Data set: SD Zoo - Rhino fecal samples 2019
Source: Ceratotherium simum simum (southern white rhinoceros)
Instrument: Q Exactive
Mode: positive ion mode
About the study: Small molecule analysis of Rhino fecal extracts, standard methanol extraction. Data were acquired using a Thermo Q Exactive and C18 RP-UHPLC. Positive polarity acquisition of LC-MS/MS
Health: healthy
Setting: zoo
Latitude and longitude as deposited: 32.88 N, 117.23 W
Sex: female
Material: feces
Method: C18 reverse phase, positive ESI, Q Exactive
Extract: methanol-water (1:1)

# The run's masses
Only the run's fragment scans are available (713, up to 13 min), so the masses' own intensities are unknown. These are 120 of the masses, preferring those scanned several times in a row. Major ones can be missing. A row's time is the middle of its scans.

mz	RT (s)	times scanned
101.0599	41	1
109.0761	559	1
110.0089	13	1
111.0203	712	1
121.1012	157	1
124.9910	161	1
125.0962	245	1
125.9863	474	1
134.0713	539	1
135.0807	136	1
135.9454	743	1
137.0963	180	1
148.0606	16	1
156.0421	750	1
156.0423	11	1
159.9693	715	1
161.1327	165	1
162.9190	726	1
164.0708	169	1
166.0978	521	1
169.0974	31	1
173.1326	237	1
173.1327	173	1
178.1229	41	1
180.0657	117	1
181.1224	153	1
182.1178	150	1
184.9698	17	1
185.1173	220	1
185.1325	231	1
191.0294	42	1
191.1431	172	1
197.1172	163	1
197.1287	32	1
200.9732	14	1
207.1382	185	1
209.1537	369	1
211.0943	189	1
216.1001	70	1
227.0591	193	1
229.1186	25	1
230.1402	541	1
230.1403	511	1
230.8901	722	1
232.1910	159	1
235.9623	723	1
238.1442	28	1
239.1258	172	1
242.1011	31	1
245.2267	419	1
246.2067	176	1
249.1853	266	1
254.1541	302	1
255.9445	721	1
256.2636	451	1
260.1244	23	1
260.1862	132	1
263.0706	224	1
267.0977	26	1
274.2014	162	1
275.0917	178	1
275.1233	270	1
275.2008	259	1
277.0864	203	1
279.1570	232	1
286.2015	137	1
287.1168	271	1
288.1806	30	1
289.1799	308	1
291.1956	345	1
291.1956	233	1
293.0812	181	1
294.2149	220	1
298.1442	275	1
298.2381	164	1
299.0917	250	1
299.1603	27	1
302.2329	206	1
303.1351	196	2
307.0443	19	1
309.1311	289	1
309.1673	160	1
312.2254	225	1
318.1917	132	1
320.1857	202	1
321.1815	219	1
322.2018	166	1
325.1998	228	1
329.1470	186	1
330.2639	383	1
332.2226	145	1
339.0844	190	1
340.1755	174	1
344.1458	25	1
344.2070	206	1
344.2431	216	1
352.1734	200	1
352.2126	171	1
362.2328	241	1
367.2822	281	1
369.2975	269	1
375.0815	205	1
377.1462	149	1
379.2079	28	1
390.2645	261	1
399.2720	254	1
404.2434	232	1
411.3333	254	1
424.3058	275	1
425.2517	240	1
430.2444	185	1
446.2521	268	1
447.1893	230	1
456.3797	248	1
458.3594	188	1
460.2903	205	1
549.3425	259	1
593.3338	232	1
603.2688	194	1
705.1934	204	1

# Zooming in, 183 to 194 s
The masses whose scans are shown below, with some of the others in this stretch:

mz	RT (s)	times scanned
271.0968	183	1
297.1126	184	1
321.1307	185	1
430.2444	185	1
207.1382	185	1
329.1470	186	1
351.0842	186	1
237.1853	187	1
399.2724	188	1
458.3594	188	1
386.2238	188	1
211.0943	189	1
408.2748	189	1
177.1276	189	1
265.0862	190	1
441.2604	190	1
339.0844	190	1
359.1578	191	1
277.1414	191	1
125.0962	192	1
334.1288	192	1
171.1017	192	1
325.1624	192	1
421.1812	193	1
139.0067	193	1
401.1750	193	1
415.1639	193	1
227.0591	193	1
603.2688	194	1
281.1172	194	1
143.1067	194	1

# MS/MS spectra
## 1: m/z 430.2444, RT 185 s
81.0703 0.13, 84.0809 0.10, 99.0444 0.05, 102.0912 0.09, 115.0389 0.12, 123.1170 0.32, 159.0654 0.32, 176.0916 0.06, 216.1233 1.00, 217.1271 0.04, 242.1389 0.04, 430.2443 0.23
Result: Likely COC(=O)CCC(=O)OCCN1C(C)(C)CC(OC(=O)CCC(=O)OC)CC1(C)C (C21H35NO8, [M+H]+). Likely class: Carboxylic acids and derivatives.
Possible structures for C21H35NO8 [M+H]+ (probability): COC(=O)CCC(=O)OCCN1C(C)(C)CC(OC(=O)CCC(=O)OC)CC1(C)C 0.78 | not listed 0.22
Peaks: 430.2443 C21H36NO8+ precursor | 242.1389 C12H20NO4+ (loss of C9H16O4) | 216.1233 C10H18NO4+ | 176.0916 C7H14NO4+ | 159.0654 C7H11O4+ | 123.1170 C9H15+ | 115.0389 C5H7O3+ | 102.0912 C5H12NO+ | 99.0444 C5H7O2+ | 84.0809 C5H10N+ tetrahydropyridinium (piperidine type) | 81.0703 C6H9+

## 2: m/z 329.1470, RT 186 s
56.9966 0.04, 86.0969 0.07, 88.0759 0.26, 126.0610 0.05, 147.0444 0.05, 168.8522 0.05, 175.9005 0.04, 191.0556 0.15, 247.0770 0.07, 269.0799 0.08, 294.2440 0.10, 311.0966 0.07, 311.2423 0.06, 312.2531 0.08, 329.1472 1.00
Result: Tentative composition C16H22N2NaO4+. A better scan would help confirm this.

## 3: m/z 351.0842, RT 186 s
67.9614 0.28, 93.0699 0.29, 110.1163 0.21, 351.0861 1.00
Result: Tentative composition C18H16NaO6+. A better scan would help confirm this.

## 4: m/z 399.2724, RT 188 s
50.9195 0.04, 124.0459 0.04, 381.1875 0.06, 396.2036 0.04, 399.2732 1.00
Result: Tentative composition C20H40NaO6+. A better scan would help confirm this.

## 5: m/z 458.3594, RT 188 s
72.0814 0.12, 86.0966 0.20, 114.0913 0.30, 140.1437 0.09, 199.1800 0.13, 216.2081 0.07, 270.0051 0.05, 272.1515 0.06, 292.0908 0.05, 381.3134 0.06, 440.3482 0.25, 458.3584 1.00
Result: Tentative composition C24H48N3O5+.
Peaks: 458.3584 C24H48N3O5+ precursor | 440.3482 C24H46N3O4+ (loss of H2O) | 216.2081 C11H26N3O+ | 199.1800 C11H23N2O+ | 140.1437 C9H18N+ | 114.0913 C6H12NO+ | 86.0966 C5H12N+ | 72.0814 C4H10N+

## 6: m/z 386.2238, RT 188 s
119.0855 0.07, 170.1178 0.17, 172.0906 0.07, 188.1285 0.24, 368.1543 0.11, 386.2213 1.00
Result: Tentative composition C25H28N3O+. A better scan would help confirm this.

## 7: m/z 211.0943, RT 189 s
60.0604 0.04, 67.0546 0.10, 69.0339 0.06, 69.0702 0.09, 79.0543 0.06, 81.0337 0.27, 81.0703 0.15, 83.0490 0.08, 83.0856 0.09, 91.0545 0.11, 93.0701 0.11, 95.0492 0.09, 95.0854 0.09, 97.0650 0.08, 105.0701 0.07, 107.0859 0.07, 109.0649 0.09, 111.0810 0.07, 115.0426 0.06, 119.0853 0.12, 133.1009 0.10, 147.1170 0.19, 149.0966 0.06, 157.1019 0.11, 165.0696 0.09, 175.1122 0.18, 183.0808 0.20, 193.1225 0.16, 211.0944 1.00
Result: Likely formula C9H16O4 ([M+Na]+, ion C9H16NaO4+).
Possible structures for C9H16O4 [M+Na]+ (probability): Azelaic acid, O=C(O)CCCCCCCC(=O)O 0.09 | Suberic acid monomethyl ester, COC(=O)CCCCCCC(=O)O 0.04 | not listed 0.87
Peaks: 211.0944 C9H16NaO4+ precursor | 119.0853 C9H11+ | 111.0810 C7H11O+ (loss of C2H5NaO3) | 109.0649 C7H9O+ | 107.0859 C8H11+ | 105.0701 C8H9+ | 97.0650 C6H9O+ (loss of C3H7NaO3) | 95.0854 C7H11+ (loss of C2H5NaO4) | 95.0492 C6H7O+ | 93.0701 C7H9+ | 91.0545 C7H7+ | 83.0856 C6H11+ (loss of C3H5NaO4) | 83.0490 C5H7O+ (loss of C4H9NaO3) | 81.0703 C6H9+ (loss of C3H7NaO4) | 81.0337 C5H5O+ | 79.0543 C6H7+ | 69.0702 C5H9+ (loss of C4H7NaO4) | 69.0339 C4H5O+ (loss of C5H11NaO3) | 67.0546 C5H7+ (loss of C4H9NaO4)

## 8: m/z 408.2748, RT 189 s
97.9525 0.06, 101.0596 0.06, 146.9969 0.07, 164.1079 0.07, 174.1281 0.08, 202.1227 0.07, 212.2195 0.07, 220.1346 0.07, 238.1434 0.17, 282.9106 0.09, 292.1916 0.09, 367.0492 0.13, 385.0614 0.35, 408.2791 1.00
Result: Low-mass fragments fit 174.1281 C12H16N+, 101.0596 C5H9O2+.

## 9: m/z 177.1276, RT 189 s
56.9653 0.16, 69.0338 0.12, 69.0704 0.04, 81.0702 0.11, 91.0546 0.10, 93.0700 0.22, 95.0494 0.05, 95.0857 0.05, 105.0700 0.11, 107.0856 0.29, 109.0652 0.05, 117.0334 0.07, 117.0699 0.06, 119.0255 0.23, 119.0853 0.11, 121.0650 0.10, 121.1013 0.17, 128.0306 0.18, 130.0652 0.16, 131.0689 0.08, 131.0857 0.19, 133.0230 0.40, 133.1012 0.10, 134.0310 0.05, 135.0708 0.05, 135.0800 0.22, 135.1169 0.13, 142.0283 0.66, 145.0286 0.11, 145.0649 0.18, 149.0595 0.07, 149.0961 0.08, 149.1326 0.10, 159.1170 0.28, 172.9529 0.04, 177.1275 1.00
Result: The ion is C12H17O+.
Peaks: 177.1275 C12H17O+ precursor | 159.1170 C12H15+ (loss of H2O) | 149.1326 C11H17+ (loss of CO) | 149.0961 C10H13O+ (loss of C2H4) | 135.1169 C10H15+ (loss of C2H2O) | 135.0800 C9H11O+ (loss of C3H6) | 133.1012 C10H13+ (loss of C2H4O) | 131.0857 C10H11+ (loss of C2H6O) | 121.1013 C9H13+ (loss of C3H4O) | 121.0650 C8H9O+ (loss of C4H8) | 119.0853 C9H11+ (loss of C3H6O) | 117.0699 C9H9+ (loss of C3H8O) | 109.0652 C7H9O+ (loss of C5H8) | 107.0856 C8H11+ (loss of C4H6O) | 105.0700 C8H9+ (loss of C4H8O) | 95.0857 C7H11+ (loss of C5H6O) | 95.0494 C6H7O+ (loss of C6H10) | 93.0700 C7H9+ (loss of C5H8O) | 91.0546 C7H7+ (loss of C5H10O) | 81.0702 C6H9+ (loss of C6H8O) | 69.0704 C5H9+ (loss of C7H8O) | 69.0338 C4H5O+ (loss of C8H12)

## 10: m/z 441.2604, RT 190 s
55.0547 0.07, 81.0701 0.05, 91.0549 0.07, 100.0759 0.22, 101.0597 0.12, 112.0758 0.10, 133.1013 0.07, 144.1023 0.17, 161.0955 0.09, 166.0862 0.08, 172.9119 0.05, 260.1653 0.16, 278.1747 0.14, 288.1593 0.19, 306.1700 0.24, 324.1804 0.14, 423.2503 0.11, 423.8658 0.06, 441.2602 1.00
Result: Losses from the precursor: H2O to 423.2503. Low-mass fragments fit 144.1023 C7H14NO2+, 133.1013 C10H13+, 112.0758 C6H10NO+, 101.0597 C5H9O2+, 100.0759 C5H10NO+, 81.0701 C6H9+, 55.0547 C4H7+. Tentative formulas, best first: C22H37N2O7+ 0.43.

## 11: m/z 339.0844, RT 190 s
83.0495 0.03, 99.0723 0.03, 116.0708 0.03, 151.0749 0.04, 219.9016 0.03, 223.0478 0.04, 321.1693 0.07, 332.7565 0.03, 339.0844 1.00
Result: Tentative composition C17H16NaO6+. A better scan would help confirm this.

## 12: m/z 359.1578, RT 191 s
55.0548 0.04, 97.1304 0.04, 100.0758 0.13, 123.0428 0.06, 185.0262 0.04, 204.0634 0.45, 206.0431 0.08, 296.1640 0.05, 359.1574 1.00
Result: Tentative composition C17H24N2NaO5+. A better scan would help confirm this.
Peaks: 359.1574 C17H24N2NaO5+ precursor | 206.0431 C8H9NNaO4+ (loss of C9H15NO) | 204.0634 C9H11NNaO3+ (loss of C8H13NO2) | 123.0428 C5H8NaO2+ | 100.0758 C5H10NO+ | 55.0548 C4H7+

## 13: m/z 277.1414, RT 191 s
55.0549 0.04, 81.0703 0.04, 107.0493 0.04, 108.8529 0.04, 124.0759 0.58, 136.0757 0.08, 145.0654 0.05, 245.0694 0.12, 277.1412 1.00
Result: Tentative composition C14H22NaO4+. This ion alone may not settle the call.

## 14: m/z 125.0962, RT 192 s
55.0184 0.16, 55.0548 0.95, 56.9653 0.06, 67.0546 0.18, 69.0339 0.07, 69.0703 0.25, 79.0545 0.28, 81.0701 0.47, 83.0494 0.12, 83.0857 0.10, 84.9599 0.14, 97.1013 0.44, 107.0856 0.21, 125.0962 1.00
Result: Likely formula C8H12O ([M+H]+, ion C8H13O+).
Peaks: 125.0962 C8H13O+ precursor | 107.0856 C8H11+ (loss of H2O) | 97.1013 C7H13+ (loss of CO) | 83.0857 C6H11+ (loss of C2H2O) | 83.0494 C5H7O+ (loss of C3H6) | 81.0701 C6H9+ (loss of C2H4O) | 79.0545 C6H7+ (loss of C2H6O) | 69.0703 C5H9+ (loss of C3H4O) | 69.0339 C4H5O+ (loss of C4H8) | 67.0546 C5H7+ (loss of C3H6O) | 55.0548 C4H7+ (loss of C4H6O) | 55.0184 C3H3O+ (loss of C5H10)

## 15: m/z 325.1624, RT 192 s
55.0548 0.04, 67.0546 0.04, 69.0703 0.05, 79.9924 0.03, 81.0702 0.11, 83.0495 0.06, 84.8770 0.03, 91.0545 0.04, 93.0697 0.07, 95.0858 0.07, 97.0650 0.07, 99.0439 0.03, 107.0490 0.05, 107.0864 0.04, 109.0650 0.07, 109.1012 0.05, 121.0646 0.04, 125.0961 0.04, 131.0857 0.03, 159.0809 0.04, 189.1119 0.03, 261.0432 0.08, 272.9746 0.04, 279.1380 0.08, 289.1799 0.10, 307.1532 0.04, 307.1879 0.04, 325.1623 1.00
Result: Tentative composition C15H26NaO6+.
Peaks: 325.1623 C15H26NaO6+ precursor | 189.1119 C9H17O4+ (loss of C6H9NaO2) | 159.0809 C11H11O+ | 131.0857 C10H11+ | 125.0961 C8H13O+ | 121.0646 C8H9O+ | 109.1012 C8H13+ | 109.0650 C7H9O+ | 107.0864 C8H11+ | 107.0490 C7H7O+ | 99.0439 C5H7O2+ | 97.0650 C6H9O+ | 95.0858 C7H11+ | 93.0697 C7H9+ | 91.0545 C7H7+ | 83.0495 C5H7O+ | 81.0702 C6H9+ | 69.0703 C5H9+ | 67.0546 C5H7+ | 55.0548 C4H7+

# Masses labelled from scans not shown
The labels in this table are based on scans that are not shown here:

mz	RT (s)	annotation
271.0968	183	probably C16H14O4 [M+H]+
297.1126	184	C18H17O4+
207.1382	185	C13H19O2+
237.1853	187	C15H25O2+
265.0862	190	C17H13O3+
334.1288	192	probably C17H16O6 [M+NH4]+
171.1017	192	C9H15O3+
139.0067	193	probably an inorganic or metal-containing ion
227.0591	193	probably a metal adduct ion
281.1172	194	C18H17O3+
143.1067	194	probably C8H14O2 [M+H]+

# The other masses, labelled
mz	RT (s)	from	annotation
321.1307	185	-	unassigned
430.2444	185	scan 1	likely COC(=O)CCC(=O)OCCN1C(C)(C)CC(OC(=O)CCC(=O)OC)CC1(C)C, C21H35NO8 [M+H]+, usually a lab contaminant
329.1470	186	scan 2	tentatively C16H22N2NaO4+
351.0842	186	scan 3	tentatively C18H16NaO6+
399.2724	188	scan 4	tentatively C20H40NaO6+
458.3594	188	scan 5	tentatively C24H48N3O5+
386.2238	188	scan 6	tentatively C25H28N3O+
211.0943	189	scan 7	probably C9H16O4 [M+Na]+
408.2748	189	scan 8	unassigned
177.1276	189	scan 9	C12H17O+
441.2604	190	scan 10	unassigned
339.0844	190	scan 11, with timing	probably [M+Na]+ of the molecule that gives 334.1288 (C17H16O6)
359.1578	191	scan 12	tentatively C17H24N2NaO5+
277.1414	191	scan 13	tentatively C14H22NaO4+
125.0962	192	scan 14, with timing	probably [M+H-H2O]+ of the molecule that gives 143.1067 (C8H14O2)
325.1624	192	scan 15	tentatively C15H26NaO6+
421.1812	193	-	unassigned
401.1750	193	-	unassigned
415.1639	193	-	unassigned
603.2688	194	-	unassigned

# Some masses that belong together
- At 192 s, 2 masses probably come from one molecule, C17H16O6: 334.1288 [M+NH4]+ and 339.0844 [M+Na]+.
- At 194 s, 2 masses probably come from one molecule, C8H14O2: 143.1067 [M+H]+ and 125.0962 [M+H-H2O]+.